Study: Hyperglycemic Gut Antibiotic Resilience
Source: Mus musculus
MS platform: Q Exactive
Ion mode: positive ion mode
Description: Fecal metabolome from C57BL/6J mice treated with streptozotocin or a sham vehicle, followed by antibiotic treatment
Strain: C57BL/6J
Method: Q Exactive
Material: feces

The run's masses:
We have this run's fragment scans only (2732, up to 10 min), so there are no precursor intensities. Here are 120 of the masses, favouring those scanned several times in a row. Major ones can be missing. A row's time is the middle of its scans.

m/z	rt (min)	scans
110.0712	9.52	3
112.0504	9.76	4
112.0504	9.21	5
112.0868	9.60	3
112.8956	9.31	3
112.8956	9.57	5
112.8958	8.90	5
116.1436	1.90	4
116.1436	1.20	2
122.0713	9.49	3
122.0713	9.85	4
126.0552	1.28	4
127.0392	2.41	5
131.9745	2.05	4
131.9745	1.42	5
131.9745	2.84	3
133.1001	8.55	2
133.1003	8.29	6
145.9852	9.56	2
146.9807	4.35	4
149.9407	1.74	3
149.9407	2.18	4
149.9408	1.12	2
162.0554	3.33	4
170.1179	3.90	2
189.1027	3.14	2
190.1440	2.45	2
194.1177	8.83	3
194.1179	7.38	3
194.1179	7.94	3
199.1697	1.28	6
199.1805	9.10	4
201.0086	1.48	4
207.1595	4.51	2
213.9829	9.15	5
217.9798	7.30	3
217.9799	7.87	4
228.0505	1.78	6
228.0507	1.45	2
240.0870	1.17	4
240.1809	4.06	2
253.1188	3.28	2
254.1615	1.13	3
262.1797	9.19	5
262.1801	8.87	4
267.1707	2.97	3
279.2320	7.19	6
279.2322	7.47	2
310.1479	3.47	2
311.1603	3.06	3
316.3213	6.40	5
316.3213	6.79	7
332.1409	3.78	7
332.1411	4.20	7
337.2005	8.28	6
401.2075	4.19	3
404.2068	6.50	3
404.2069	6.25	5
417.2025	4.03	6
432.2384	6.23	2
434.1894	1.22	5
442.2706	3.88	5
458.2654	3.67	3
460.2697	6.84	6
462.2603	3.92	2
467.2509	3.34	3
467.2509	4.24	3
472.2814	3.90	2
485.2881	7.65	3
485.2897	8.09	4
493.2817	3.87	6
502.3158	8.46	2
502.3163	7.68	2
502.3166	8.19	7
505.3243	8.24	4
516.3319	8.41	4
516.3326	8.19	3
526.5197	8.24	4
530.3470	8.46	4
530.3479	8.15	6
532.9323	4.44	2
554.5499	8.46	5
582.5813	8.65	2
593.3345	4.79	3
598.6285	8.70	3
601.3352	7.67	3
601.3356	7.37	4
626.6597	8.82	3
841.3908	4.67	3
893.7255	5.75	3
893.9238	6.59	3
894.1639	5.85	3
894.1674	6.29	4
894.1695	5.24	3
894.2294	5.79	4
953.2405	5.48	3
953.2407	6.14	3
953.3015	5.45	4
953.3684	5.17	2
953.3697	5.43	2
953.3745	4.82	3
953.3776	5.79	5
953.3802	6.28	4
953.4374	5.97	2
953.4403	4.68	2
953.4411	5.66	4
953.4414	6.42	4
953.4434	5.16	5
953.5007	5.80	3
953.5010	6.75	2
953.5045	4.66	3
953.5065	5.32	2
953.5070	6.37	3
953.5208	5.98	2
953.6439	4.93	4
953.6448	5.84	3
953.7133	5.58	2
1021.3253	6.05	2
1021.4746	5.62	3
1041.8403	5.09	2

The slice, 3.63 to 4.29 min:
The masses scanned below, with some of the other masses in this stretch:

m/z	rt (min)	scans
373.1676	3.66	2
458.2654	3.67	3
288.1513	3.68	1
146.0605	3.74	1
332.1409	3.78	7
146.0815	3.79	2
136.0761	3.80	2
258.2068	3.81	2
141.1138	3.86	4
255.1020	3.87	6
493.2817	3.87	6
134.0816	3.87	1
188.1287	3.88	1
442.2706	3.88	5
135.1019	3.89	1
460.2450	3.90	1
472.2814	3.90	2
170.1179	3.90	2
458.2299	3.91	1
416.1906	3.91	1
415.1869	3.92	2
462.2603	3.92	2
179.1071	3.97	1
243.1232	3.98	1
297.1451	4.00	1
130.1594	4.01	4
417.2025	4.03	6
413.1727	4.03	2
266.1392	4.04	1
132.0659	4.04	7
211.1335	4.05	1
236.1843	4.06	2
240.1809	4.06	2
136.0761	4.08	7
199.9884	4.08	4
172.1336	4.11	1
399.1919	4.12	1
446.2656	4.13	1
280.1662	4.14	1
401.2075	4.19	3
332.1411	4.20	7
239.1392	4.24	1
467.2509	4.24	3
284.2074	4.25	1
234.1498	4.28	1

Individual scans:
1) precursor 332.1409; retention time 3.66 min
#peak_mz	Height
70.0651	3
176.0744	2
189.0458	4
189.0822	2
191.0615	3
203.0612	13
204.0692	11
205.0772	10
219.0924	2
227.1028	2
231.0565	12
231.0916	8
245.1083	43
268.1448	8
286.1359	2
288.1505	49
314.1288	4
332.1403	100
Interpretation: The ion is C17H19FN3O3+. Likely class: Quinolines and derivatives.
Assigned peaks: 70.0651 = C4H8N+; 189.0458 = C10H6FN2O+ loss of C7H13NO2; 191.0615 = C10H8FN2O+ loss of C7H11NO2; 231.0565 = C12H8FN2O2+ loss of C5H11NO; 231.0916 = C16H11N2+; 286.1359 = C16H17FN3O+ loss of CH2O2; 288.1505 = C16H19FN3O+ loss of CO2; 314.1288 = C17H17FN3O2+ loss of H2O; 332.1403 = C17H19FN3O3+ precursor

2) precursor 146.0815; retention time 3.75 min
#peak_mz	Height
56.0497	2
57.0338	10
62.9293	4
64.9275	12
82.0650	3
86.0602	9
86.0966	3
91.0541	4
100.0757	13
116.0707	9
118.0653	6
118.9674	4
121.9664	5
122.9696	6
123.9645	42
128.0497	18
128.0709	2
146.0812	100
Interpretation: C6H12NO3+; most likely C6H11NO3 as [M+H]+. No structure assigned.

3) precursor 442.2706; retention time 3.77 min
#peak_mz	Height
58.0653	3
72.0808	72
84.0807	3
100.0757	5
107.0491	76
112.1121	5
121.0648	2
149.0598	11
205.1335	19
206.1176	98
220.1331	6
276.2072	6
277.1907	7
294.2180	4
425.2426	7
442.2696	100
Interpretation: C25H36N3O4+; most likely C25H35N3O4 as [M+H]+. No structure assigned.
Candidates for C25H35N3O4 [M+H]+, with the chance of each: NCCCCN(CCCNC(=O)CCc1ccc(O)cc1)C(=O)CCc1ccc(O)cc1 (in silico) 0.17; O=C(CCc1ccc(O)cc1)NCCCCNCCCNC(=O)CCc1ccc(O)cc1 (in silico) 0.03; none of these 0.80
Assigned peaks: 72.0808 = C4H10N+; 100.0757 = C5H10NO+; 107.0491 = C7H7O+; 112.1121 = C7H14N+; 149.0598 = C9H9O2+; 205.1335 = C12H17N2O+; 206.1176 = C12H16NO2+; 220.1331 = C13H18NO2+; 276.2072 = C16H26N3O+ loss of C9H10O3; 277.1907 = C16H25N2O2+ loss of C9H11NO2; 425.2426 = C25H33N2O4+ loss of NH3; 442.2696 = C25H36N3O4+ precursor

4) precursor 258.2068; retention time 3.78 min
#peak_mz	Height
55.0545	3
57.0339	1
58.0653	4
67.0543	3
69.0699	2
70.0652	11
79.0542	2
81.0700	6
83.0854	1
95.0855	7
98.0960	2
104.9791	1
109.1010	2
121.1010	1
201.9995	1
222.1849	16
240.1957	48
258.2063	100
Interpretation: C14H28NO3+; most likely C14H27NO3 as [M+H]+. No structure assigned. Likely class: Fatty Acyls.
Candidates for C14H27NO3 [M+H]+, with the chance of each: CC1NC(CCCCCCCC(=O)O)CCC1O 0.46; none of these 0.54
Assigned peaks: 55.0545 = C4H7+; 58.0653 = C3H8N+; 67.0543 = C5H7+ loss of C9H21NO3; 69.0699 = C5H9+ loss of C9H19NO3; 70.0652 = C4H8N+ loss of C10H20O3; 81.0700 = C6H9+ loss of C8H19NO3; 95.0855 = C7H11+ loss of C7H17NO3; 109.1010 = C8H13+ loss of C6H15NO3; 222.1849 = C14H24NO+ loss of 2 H2O; 240.1957 = C14H26NO2+ loss of H2O; 258.2063 = C14H28NO3+ precursor

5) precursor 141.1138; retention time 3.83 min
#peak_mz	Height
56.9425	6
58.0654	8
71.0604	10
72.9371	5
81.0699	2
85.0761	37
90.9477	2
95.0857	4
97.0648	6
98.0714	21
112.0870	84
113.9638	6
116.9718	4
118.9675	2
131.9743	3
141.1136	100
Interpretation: Putatively Methenamine (C6H12N4, [M+H]+): C1N2CN3CN1CN(C2)C3 A positional isomer or stereoisomer could give the same spectrum.
Assigned peaks: 58.0654 = C3H8N+ loss of C3H5N3; 71.0604 = C3H7N2+ loss of C3H6N2; 85.0761 = C4H9N2+ loss of C2H4N2; 98.0714 = C4H8N3+ loss of C2H5N; 112.0870 = C5H10N3+ loss of CH3N; 141.1136 = C6H13N4+ precursor

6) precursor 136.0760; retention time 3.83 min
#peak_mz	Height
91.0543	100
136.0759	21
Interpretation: The ion is C8H10NO+. Likely class: Benzene and substituted derivatives.
Assigned peaks: 91.0543 = C7H7+ loss of CH3NO

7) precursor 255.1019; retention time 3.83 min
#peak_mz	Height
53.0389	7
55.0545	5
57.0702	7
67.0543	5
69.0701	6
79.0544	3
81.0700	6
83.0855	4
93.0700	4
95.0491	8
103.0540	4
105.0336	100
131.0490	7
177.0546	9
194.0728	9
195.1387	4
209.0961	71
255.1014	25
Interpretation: Neutral formula C16H14O3 ([M+H]+); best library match Ketoprofen, SMILES CC(C(=O)O)c1cccc(C(=O)c2ccccc2)c1. Class: Benzenoids / Benzene and substituted derivatives.
Assigned peaks: 53.0389 = C4H5+; 79.0544 = C6H7+ (piece *c1ccccc1); 93.0700 = C7H9+ loss of C9H6O3; 95.0491 = C6H7O+ loss of C10H8O2; 103.0540 = C8H7+ loss of C8H8O3; 105.0336 = C7H5O+ benzoyl; 131.0490 = C9H7O+ loss of C7H8O2; 177.0546 = C10H9O3+ (piece *C(=O)c1cccc(C(C)C(=O)O)c1); 209.0961 = C15H13O+ loss of CH2O2; 255.1014 = C16H15O3+ precursor

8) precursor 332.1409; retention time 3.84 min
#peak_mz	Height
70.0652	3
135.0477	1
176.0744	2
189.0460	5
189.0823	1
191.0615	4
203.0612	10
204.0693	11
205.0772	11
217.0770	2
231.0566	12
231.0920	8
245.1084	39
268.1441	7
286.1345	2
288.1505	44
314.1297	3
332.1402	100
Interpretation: C17H19FN3O3+; most likely C17H18FN3O3 as [M+H]+. No structure assigned. Likely class: Quinolines and derivatives.
Assigned peaks: 70.0652 = C4H8N+; 189.0460 = C10H6FN2O+ loss of C7H13NO2; 191.0615 = C10H8FN2O+ loss of C7H11NO2; 231.0566 = C12H8FN2O2+ loss of C5H11NO; 268.1441 = C16H18N3O+ loss of CHFO2; 286.1345 = C16H17FN3O+ loss of CH2O2; 288.1505 = C16H19FN3O+ loss of CO2; 314.1297 = C17H17FN3O2+ loss of H2O; 332.1402 = C17H19FN3O3+ precursor

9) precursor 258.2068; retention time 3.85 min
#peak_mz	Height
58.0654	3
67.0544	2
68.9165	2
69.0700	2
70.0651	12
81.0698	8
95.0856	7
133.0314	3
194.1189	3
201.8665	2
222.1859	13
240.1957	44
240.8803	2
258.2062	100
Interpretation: C14H28NO3+; most likely C14H27NO3 as [M+H]+. No structure assigned.
Candidates for C14H27NO3 [M+H]+, with the chance of each: CC1NC(CCCCCCCC(=O)O)CCC1O 0.46; none of these 0.54
Assigned peaks: 58.0654 = C3H8N+; 67.0544 = C5H7+ loss of C9H21NO3; 69.0700 = C5H9+ loss of C9H19NO3; 70.0651 = C4H8N+ loss of C10H20O3; 81.0698 = C6H9+ loss of C8H19NO3; 95.0856 = C7H11+ loss of C7H17NO3; 222.1859 = C14H24NO+ loss of 2 H2O; 240.1957 = C14H26NO2+ loss of H2O; 258.2062 = C14H28NO3+ precursor

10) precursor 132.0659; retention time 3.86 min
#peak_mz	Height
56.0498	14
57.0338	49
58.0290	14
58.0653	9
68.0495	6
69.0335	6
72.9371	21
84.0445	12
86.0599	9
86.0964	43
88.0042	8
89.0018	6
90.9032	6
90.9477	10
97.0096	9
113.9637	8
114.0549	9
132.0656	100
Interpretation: The ion is C5H10NO3+. Possibly formed in the source.
Assigned peaks: 56.0498 = C3H6N+ loss of C2H4O3; 57.0338 = C3H5O+ loss of C2H5NO2; 58.0290 = C2H4NO+ loss of C3H6O2; 58.0653 = C3H8N+ loss of C2H2O3; 68.0495 = C4H6N+ loss of CH2O2 + H2O; 69.0335 = C4H5O+ loss of CH5NO2; 84.0445 = C4H6NO+ loss of CH4O2; 86.0599 = C4H8NO+ loss of CH2O2; 114.0549 = C5H8NO2+ loss of H2O; 132.0656 = C5H10NO3+ precursor

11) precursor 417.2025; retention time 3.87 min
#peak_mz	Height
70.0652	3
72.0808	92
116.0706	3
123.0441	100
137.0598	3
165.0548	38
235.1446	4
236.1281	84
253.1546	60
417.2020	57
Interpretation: C22H29N2O6+; most likely C22H28N2O6 as [M+H]+. No structure assigned. Likely class: Phenols.
Candidates for C22H28N2O6 [M+H]+, with the chance of each: O=C(CCc1ccc(O)c(O)c1)NCCCCNC(=O)CCc1ccc(O)c(O)c1 (in silico) 0.20; O=C(CCc1ccc(O)cc1O)NCCCCNC(=O)CCc1ccc(O)cc1O 0.04; none of these 0.76
Assigned peaks: 72.0808 = C4H10N+; 123.0441 = C7H7O2+; 165.0548 = C9H9O3+; 236.1281 = C13H18NO3+ loss of C9H11NO3; 253.1546 = C13H21N2O3+ loss of C9H8O3; 417.2020 = C22H29N2O6+ precursor

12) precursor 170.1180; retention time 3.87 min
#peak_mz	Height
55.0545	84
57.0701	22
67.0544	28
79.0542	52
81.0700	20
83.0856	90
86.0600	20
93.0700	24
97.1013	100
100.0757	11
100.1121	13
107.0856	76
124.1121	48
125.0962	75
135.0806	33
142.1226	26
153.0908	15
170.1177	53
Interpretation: Level 3: related to the [M+H-H2O]+ ion of Azelaic acid, O=C(O)CCCCCCCC(=O)O, with +HN -O (-0.9840 Da). 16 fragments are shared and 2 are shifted. Ion formula C9H16NO2+. Most simply O replaced by NH (such as acid to amide), position undetermined. The scaffold is a hypothesis.
Assigned peaks: 55.0545 = C4H7+ loss of C5H9NO2; 67.0544 = C5H7+ loss of C4H9NO2; 79.0542 = C6H7+ loss of C3H9NO2; 81.0700 = C6H9+ loss of C3H7NO2; 83.0856 = C6H11+ loss of C3H5NO2; 86.0600 = C4H8NO+ loss of C5H8O; 93.0700 = C7H9+ loss of C2H7NO2; 97.1013 = C7H13+ loss of C2H3NO2; 100.1121 = C6H14N+ loss of C3H2O2; 107.0856 = C8H11+ loss of CH5NO2; 124.1121 = C8H14N+ loss of CH2O2; 125.0962 = C8H13O+ loss of CH3NO; 135.0806 = C9H11O+ loss of H2O + NH3; 170.1177 = C9H16NO2+ precursor

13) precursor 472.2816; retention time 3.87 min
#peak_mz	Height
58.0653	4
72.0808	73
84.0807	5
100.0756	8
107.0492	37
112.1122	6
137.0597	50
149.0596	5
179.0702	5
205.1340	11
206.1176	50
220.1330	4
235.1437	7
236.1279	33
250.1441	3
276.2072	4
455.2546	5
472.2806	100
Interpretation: C26H38N3O5+; most likely C26H37N3O5 as [M+H]+. No structure assigned.
Candidates for C26H37N3O5 [M+H]+, with the chance of each: COc1cc(CCC(=O)NCCCN(CCCCN)C(=O)CCc2ccc(O)cc2)ccc1O (in silico) 0.12; COc1cc(CCC(=O)N(CCCCN)CCCNC(=O)CCc2ccc(O)cc2)ccc1O (in silico) 0.05; none of these 0.83
Assigned peaks: 58.0653 = C3H8N+; 72.0808 = C4H10N+; 84.0807 = C5H10N+; 100.0756 = C5H10NO+; 107.0492 = C7H7O+; 112.1122 = C7H14N+; 137.0597 = C8H9O2+; 149.0596 = C9H9O2+; 179.0702 = C10H11O3+; 205.1340 = C12H17N2O+; 206.1176 = C12H16NO2+; 220.1330 = C13H18NO2+; 235.1437 = C13H19N2O2+; 236.1279 = C13H18NO3+; 250.1441 = C14H20NO3+; 276.2072 = C16H26N3O+ loss of C10H12O4; 455.2546 = C26H35N2O5+ loss of NH3; 472.2806 = C26H38N3O5+ precursor

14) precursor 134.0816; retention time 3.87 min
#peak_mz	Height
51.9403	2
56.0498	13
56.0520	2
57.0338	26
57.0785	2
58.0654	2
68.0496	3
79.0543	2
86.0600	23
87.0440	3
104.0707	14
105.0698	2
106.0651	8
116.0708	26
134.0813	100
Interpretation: C5H12NO3+; most likely C5H11NO3 as [M+H]+. No structure assigned.
Candidates for C5H11NO3 [M+H]+, with the chance of each: [4-(hydroxymethyl)-1,3-oxazolidin-4-yl]methanol, OCC1(CO)COCN1 0.30; 6-amino-1,3-dioxepan-5-ol, NC1COCOCC1O 0.05; none of these 0.65
Assigned peaks: 56.0498 = C3H6N+ loss of C2H6O3; 57.0338 = C3H5O+ loss of C2H7NO2; 58.0654 = C3H8N+ loss of C2H4O3; 68.0496 = C4H6N+; 86.0600 = C4H8NO+ loss of CH4O2; 87.0440 = C4H7O2+ loss of CH5NO; 104.0707 = C4H10NO2+ loss of CH2O; 116.0708 = C5H10NO2+ loss of H2O; 134.0813 = C5H12NO3+ precursor

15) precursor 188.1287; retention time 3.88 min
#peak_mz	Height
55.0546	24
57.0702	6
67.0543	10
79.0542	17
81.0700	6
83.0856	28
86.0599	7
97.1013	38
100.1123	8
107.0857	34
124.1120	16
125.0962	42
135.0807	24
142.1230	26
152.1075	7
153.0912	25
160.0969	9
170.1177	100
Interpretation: Tentatively 9-amino-9-oxononanoic acid, NC(=O)CCCCCCCC(=O)O (C9H17NO3, [M+H]+). Likely class: Fatty Acyls.
Candidates for C9H17NO3 [M+H]+, with the chance of each: 9-amino-9-oxononanoic acid, NC(=O)CCCCCCCC(=O)O 0.51; 8-amino-7-oxononanoic acid, CC(N)C(=O)CCCCCC(=O)O 0.07; 8-amino-2-methyl-8-oxooctanoic acid, CC(CCCCCC(N)=O)C(=O)O 0.05; none of these 0.37
Assigned peaks: 55.0546 = C4H7+ loss of C5H11NO3; 57.0702 = C4H9+ loss of C5H9NO3; 67.0543 = C5H7+ loss of C4H11NO3; 79.0542 = C6H7+; 81.0700 = C6H9+ loss of C3H9NO3; 83.0856 = C6H11+ loss of C3H7NO3; 86.0599 = C4H8NO+ loss of C5H10O2; 97.1013 = C7H13+ loss of C2H5NO3; 100.1123 = C6H14N+ loss of C3H4O3; 107.0857 = C8H11+; 124.1120 = C8H14N+ loss of CH2O2 + H2O; 125.0962 = C8H13O+ loss of CH5NO2; 135.0807 = C9H11O+ loss of 2 H2O + NH3; 142.1230 = C8H16NO+ loss of CH2O2; 152.1075 = C9H14NO+ loss of 2 H2O; 153.0912 = C9H13O2+ loss of H2O + NH3; 160.0969 = C7H14NO3+ loss of C2H4; 170.1177 = C9H16NO2+ loss of H2O

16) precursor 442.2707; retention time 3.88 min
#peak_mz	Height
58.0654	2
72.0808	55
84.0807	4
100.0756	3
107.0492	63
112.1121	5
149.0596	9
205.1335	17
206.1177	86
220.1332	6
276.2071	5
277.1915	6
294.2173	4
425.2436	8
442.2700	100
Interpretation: C25H36N3O4+; most likely C25H35N3O4 as [M+H]+. No structure assigned.
Candidates for C25H35N3O4 [M+H]+, with the chance of each: NCCCCN(CCCNC(=O)CCc1ccc(O)cc1)C(=O)CCc1ccc(O)cc1 (in silico) 0.17; O=C(CCc1ccc(O)cc1)NCCCCNCCCNC(=O)CCc1ccc(O)cc1 (in silico) 0.03; none of these 0.80
Assigned peaks: 72.0808 = C4H10N+; 84.0807 = C5H10N+; 107.0492 = C7H7O+; 112.1121 = C7H14N+; 149.0596 = C9H9O2+; 205.1335 = C12H17N2O+; 206.1177 = C12H16NO2+; 220.1332 = C13H18NO2+; 276.2071 = C16H26N3O+ loss of C9H10O3; 277.1915 = C16H25N2O2+ loss of C9H11NO2; 294.2173 = C16H28N3O2+ loss of C9H8O2; 425.2436 = C25H33N2O4+ loss of NH3; 442.2700 = C25H36N3O4+ precursor

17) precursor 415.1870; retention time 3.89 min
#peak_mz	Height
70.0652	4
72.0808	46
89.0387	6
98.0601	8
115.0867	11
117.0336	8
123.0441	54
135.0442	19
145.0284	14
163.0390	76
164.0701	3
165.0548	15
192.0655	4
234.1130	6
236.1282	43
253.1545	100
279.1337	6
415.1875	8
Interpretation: C22H27N2O6+; most likely C22H26N2O6 as [M+H]+. No structure assigned.
Candidates for C22H26N2O6 [M+H]+, with the chance of each: O=C(C=Cc1ccc(O)c(O)c1)NCCCCNC(=O)CCc1ccc(O)c(O)c1 (in silico) 0.22; none of these 0.78
Assigned peaks: 72.0808 = C4H10N+; 89.0387 = C7H5+; 98.0601 = C5H8NO+; 115.0867 = C5H11N2O+; 117.0336 = C8H5O+; 123.0441 = C7H7O2+; 135.0442 = C8H7O2+; 145.0284 = C9H5O2+; 163.0390 = C9H7O3+; 165.0548 = C9H9O3+; 234.1130 = C13H16NO3+ loss of C9H11NO3; 236.1282 = C13H18NO3+ loss of C9H9NO3; 253.1545 = C13H21N2O3+ loss of C9H6O3; 279.1337 = C14H19N2O4+ loss of C8H8O2; 415.1875 = C22H27N2O6+ precursor

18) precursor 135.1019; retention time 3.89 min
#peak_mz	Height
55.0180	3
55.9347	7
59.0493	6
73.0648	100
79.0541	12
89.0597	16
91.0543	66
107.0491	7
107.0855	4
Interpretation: Likely 2-(2-Ethoxyethoxy)ethanol, CCOCCOCCO (C6H14O3, [M+H]+). Likely class: Organooxygen compounds.
Candidates for C6H14O3 [M+H]+, with the chance of each: 2-(2-Ethoxyethoxy)ethanol, CCOCCOCCO 0.79; none of these 0.21
Assigned peaks: 59.0493 = C3H7O+ loss of C3H8O2; 73.0648 = C4H9O+ (piece *CCOCC); 89.0597 = C4H9O2+ loss of C2H6O

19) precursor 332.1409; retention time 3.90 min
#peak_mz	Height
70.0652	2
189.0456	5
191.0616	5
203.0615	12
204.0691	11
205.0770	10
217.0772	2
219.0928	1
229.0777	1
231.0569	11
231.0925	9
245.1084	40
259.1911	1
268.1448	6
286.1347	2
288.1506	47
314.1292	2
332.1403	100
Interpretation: C17H19FN3O3+; most likely C17H18FN3O3 as [M+H]+. No structure assigned. Likely class: Quinolines and derivatives.
Assigned peaks: 70.0652 = C4H8N+; 189.0456 = C10H6FN2O+ loss of C7H13NO2; 191.0616 = C10H8FN2O+ loss of C7H11NO2; 231.0569 = C12H8FN2O2+ loss of C5H11NO; 286.1347 = C16H17FN3O+ loss of CH2O2; 288.1506 = C16H19FN3O+ loss of CO2; 314.1292 = C17H17FN3O2+ loss of H2O; 332.1403 = C17H19FN3O3+ precursor

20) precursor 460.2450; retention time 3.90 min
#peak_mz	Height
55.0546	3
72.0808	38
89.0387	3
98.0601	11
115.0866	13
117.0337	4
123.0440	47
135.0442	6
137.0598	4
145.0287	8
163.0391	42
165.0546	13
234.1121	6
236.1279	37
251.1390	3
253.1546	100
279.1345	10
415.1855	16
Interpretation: Neutral losses: C2H7N to 415.1855. Low-mass fragments fit 115.0866 C5H11N2O+, 98.0601 C5H8NO+, 72.0808 C4H10N+. Ranked ion formulas (unconfirmed): C24H34N3O6+ 0.46. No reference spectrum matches.

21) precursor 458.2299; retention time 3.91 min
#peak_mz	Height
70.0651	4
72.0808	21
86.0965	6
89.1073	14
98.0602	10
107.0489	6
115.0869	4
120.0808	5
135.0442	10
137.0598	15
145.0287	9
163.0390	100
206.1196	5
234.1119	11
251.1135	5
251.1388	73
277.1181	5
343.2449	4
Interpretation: The ion is C24H32N3O6+. Another ion of the same compound would help confirm this.
Assigned peaks: 70.0651 = C4H8N+; 72.0808 = C4H10N+; 86.0965 = C5H12N+; 89.1073 = C4H13N2+; 98.0602 = C5H8NO+; 107.0489 = C7H7O+; 135.0442 = C8H7O2+; 137.0598 = C8H9O2+; 145.0287 = C9H5O2+; 163.0390 = C9H7O3+; 234.1119 = C13H16NO3+; 251.1388 = C13H19N2O3+; 277.1181 = C14H17N2O4+ loss of C10H15NO2

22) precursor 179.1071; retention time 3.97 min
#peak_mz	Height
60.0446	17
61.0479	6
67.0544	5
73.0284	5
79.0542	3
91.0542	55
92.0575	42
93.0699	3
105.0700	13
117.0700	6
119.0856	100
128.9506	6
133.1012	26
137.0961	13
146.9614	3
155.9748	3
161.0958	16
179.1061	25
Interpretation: C11H15O2+; most likely C11H14O2 as [M+H]+. No structure assigned.
Assigned peaks: 67.0544 = C5H7+ loss of C6H8O2; 73.0284 = C3H5O2+ loss of C8H10; 91.0542 = C7H7+ loss of C4H8O2; 105.0700 = C8H9+ loss of C3H6O2; 117.0700 = C9H9+ loss of C2H6O2; 119.0856 = C9H11+ loss of C2H4O2; 133.1012 = C10H13+ loss of CH2O2; 137.0961 = C9H13O+ loss of C2H2O; 161.0958 = C11H13O+ loss of H2O; 179.1061 = C11H15O2+ precursor

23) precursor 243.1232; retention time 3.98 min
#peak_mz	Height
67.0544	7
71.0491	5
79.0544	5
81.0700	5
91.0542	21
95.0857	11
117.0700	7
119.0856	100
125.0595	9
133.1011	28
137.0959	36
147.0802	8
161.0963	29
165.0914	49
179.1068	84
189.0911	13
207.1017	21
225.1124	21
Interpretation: C12H19O5+; most likely C12H18O5 as [M+H]+. No structure assigned.
Assigned peaks: 67.0544 = C5H7+ loss of C7H12O5; 71.0491 = C4H7O+ loss of C8H12O4; 79.0544 = C6H7+ loss of C6H12O5; 81.0700 = C6H9+ loss of C6H10O5; 91.0542 = C7H7+ loss of C5H12O5; 95.0857 = C7H11+ loss of C5H8O5; 117.0700 = C9H9+; 119.0856 = C9H11+ loss of C3H8O5; 125.0595 = C7H9O2+ loss of C5H10O3; 133.1011 = C10H13+ loss of C2H6O5; 137.0959 = C9H13O+ loss of C3H6O4; 147.0802 = C10H11O+; 161.0963 = C11H13O+; 165.0914 = C10H13O2+ loss of C2H6O3; 179.1068 = C11H15O2+ loss of CH2O2 + H2O; 189.0911 = C12H13O2+ loss of 3 H2O; 207.1017 = C12H15O3+ loss of 2 H2O; 225.1124 = C12H17O4+ loss of H2O

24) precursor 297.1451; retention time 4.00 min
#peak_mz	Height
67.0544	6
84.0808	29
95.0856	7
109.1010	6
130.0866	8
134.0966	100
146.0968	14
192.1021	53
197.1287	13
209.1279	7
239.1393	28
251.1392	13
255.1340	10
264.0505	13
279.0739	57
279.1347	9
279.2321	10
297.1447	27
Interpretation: C14H21N2O5+; most likely C14H20N2O5 as [M+H]+. No structure assigned. Likely class: Carboxylic acids and derivatives.
Assigned peaks: 67.0544 = C5H7+; 84.0808 = C5H10N+; 95.0856 = C7H11+; 109.1010 = C8H13+ loss of C6H8N2O5; 130.0866 = C6H12NO2+ loss of C8H9NO3; 134.0966 = C9H12N+ loss of C5H9NO5; 146.0968 = C10H12N+ loss of C4H9NO5; 192.1021 = C11H14NO2+ loss of C3H7NO3; 197.1287 = C10H17N2O2+ loss of C4H4O3; 209.1279 = C11H17N2O2+ loss of C3H4O3; 239.1393 = C12H19N2O3+ loss of C2H2O2; 251.1392 = C13H19N2O3+ loss of CH2O2; 255.1340 = C12H19N2O4+ loss of C2H2O; 279.1347 = C14H19N2O4+ loss of H2O; 297.1447 = C14H21N2O5+ precursor

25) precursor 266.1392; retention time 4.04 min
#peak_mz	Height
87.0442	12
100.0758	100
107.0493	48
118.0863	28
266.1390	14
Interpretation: The ion is C14H20NO4+.
Assigned peaks: 87.0442 = C4H7O2+ loss of C10H13NO2; 100.0758 = C5H10NO+ loss of C9H10O3; 107.0493 = C7H7O+ loss of C7H13NO3; 118.0863 = C5H12NO2+ loss of C9H8O2; 266.1390 = C14H20NO4+ precursor

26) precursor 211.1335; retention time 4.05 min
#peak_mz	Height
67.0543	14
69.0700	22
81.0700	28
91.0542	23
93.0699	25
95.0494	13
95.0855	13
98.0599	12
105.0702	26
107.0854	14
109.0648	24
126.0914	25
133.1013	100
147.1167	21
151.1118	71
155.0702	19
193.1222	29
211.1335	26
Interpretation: Putatively Jasmonic acid (C12H18O3, [M+H]+): C1(=O)CCC(CC(=O)O)C1CC=CCC.
Assigned peaks: 67.0543 = C5H7+ loss of C7H12O3; 69.0700 = C5H9+ (piece *CC=CCC); 81.0700 = C6H9+ loss of C6H10O3; 91.0542 = C7H7+ loss of C5H12O3; 93.0699 = C7H9+ loss of C5H10O3; 95.0494 = C6H7O+ loss of C6H12O2; 95.0855 = C7H11+ loss of C5H8O3; 105.0702 = C8H9+ loss of C4H10O3; 107.0854 = C8H11+ loss of C4H8O3; 109.0648 = C7H9O+ loss of C5H10O2; 133.1013 = C10H13+ loss of C2H6O3; 147.1167 = C11H15+ loss of CH2O2 + H2O; 151.1118 = C10H15O+ (piece *C1CCC(=O)C1CC=CCC); 155.0702 = C8H11O3+ (piece *CC1C(=O)CCC1CC(=O)O); 193.1222 = C12H17O2+ loss of H2O; 211.1335 = C12H19O3+ precursor

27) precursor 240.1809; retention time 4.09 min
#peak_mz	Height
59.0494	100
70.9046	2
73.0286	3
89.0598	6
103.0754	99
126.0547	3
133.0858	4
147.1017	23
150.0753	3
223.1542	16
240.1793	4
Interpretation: Best structure, with high confidence: Tetraglyme, COCCOCCOCCOCCOC (C10H22O5, [M+NH4]+). Likely class: Organooxygen compounds.
Candidates for C10H22O5 [M+NH4]+, with the chance of each: Tetraglyme, COCCOCCOCCOCCOC 0.99; none of these 0.01
Assigned peaks: 59.0494 = C3H7O+; 89.0598 = C4H9O2+ (piece *COCCOC); 103.0754 = C5H11O2+ (piece *CCOCCOC); 147.1017 = C7H15O3+ (piece *CCOCCOCCOC); 223.1542 = C10H23O5+ loss of NH3; 240.1793 = C10H26NO5+ precursor

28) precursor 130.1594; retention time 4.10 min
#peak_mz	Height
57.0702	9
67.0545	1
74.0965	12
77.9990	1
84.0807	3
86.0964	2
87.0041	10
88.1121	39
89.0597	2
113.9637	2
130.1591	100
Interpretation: The ion is C8H20N+. Likely class: Organonitrogen compounds.
Assigned peaks: 57.0702 = C4H9+ loss of C4H11N; 74.0965 = C4H12N+ loss of C4H8; 86.0964 = C5H12N+ loss of C3H8; 88.1121 = C5H14N+ loss of C3H6; 130.1591 = C8H20N+ precursor

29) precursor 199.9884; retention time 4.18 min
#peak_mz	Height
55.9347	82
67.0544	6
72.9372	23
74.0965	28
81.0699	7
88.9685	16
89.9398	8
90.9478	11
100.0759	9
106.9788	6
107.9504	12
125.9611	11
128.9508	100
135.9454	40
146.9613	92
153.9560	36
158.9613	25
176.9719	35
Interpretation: Reads as inorganic or metal-containing ion.

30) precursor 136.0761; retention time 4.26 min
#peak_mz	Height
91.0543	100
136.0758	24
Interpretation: The ion is C8H10NO+. Likely class: Benzene and substituted derivatives.
Assigned peaks: 91.0543 = C7H7+ loss of CH3NO

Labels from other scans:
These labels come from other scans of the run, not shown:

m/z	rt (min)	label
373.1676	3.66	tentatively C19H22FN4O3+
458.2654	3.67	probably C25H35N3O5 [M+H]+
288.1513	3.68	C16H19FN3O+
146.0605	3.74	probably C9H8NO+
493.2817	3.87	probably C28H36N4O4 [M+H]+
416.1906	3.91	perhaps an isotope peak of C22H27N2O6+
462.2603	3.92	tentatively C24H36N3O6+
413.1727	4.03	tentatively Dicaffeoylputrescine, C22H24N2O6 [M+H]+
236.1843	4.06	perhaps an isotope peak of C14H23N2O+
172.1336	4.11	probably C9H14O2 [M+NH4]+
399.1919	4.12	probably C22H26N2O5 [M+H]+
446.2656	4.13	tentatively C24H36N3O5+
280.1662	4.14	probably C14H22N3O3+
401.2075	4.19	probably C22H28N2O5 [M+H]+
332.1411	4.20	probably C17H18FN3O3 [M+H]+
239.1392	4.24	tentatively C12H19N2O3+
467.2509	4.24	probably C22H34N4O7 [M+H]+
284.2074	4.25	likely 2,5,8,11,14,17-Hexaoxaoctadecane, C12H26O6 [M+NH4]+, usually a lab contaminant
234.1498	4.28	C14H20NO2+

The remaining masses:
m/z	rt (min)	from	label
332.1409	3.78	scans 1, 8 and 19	probably C17H18FN3O3 [M+H]+
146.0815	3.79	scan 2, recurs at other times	probably C6H11NO3 [M+H]+ (perhaps background, or a peak's tail)
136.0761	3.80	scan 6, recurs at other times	C8H10NO+ (perhaps background, or a peak's tail)
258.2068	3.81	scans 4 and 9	probably C14H27NO3 [M+H]+
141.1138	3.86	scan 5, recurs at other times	putatively Methenamine, C6H12N4 [M+H]+, usually a lab contaminant (perhaps background, or a peak's tail)
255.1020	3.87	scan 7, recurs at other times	putatively Ketoprofen, C16H14O3 [M+H]+ (perhaps background, or a peak's tail)
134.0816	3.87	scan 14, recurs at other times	probably C5H11NO3 [M+H]+ (perhaps background, or a peak's tail)
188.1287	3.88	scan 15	tentatively 9-amino-9-oxononanoic acid, C9H17NO3 [M+H]+
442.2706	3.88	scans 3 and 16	probably C25H35N3O4 [M+H]+
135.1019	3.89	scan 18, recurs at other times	likely 2-(2-Ethoxyethoxy)ethanol, C6H14O3 [M+H]+, usually a lab contaminant (perhaps background, or a peak's tail)
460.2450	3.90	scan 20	unknown
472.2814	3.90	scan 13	probably C26H37N3O5 [M+H]+
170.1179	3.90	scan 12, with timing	probably [M+H-H2O]+ of the molecule that gives 188.1287 (tentatively 9-amino-9-oxononanoic acid)
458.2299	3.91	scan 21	probably C24H32N3O6+
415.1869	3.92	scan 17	probably C22H26N2O6 [M+H]+
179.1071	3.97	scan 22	probably C11H14O2 [M+H]+
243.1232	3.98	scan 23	probably C12H18O5 [M+H]+
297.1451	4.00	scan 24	probably C14H20N2O5 [M+H]+
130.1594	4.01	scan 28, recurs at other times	C8H20N+ (perhaps background, or a peak's tail)
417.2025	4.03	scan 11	probably C22H28N2O6 [M+H]+
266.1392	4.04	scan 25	C14H20NO4+
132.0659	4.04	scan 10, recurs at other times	C5H10NO3+ (perhaps background, or a peak's tail)
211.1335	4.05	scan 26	putatively Jasmonic acid, C12H18O3 [M+H]+
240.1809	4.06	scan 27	Tetraglyme, C10H22O5 [M+NH4]+, usually a lab contaminant
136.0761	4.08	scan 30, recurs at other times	C8H10NO+ (perhaps background, or a peak's tail)
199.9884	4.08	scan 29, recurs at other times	probably an inorganic or metal-containing ion (perhaps background, or a peak's tail)

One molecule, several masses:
- At 3.88 min, 2 masses probably come from one molecule, tentatively 9-amino-9-oxononanoic acid (C9H17NO3): 188.1287 [M+H]+ and 170.1179 [M+H-H2O]+.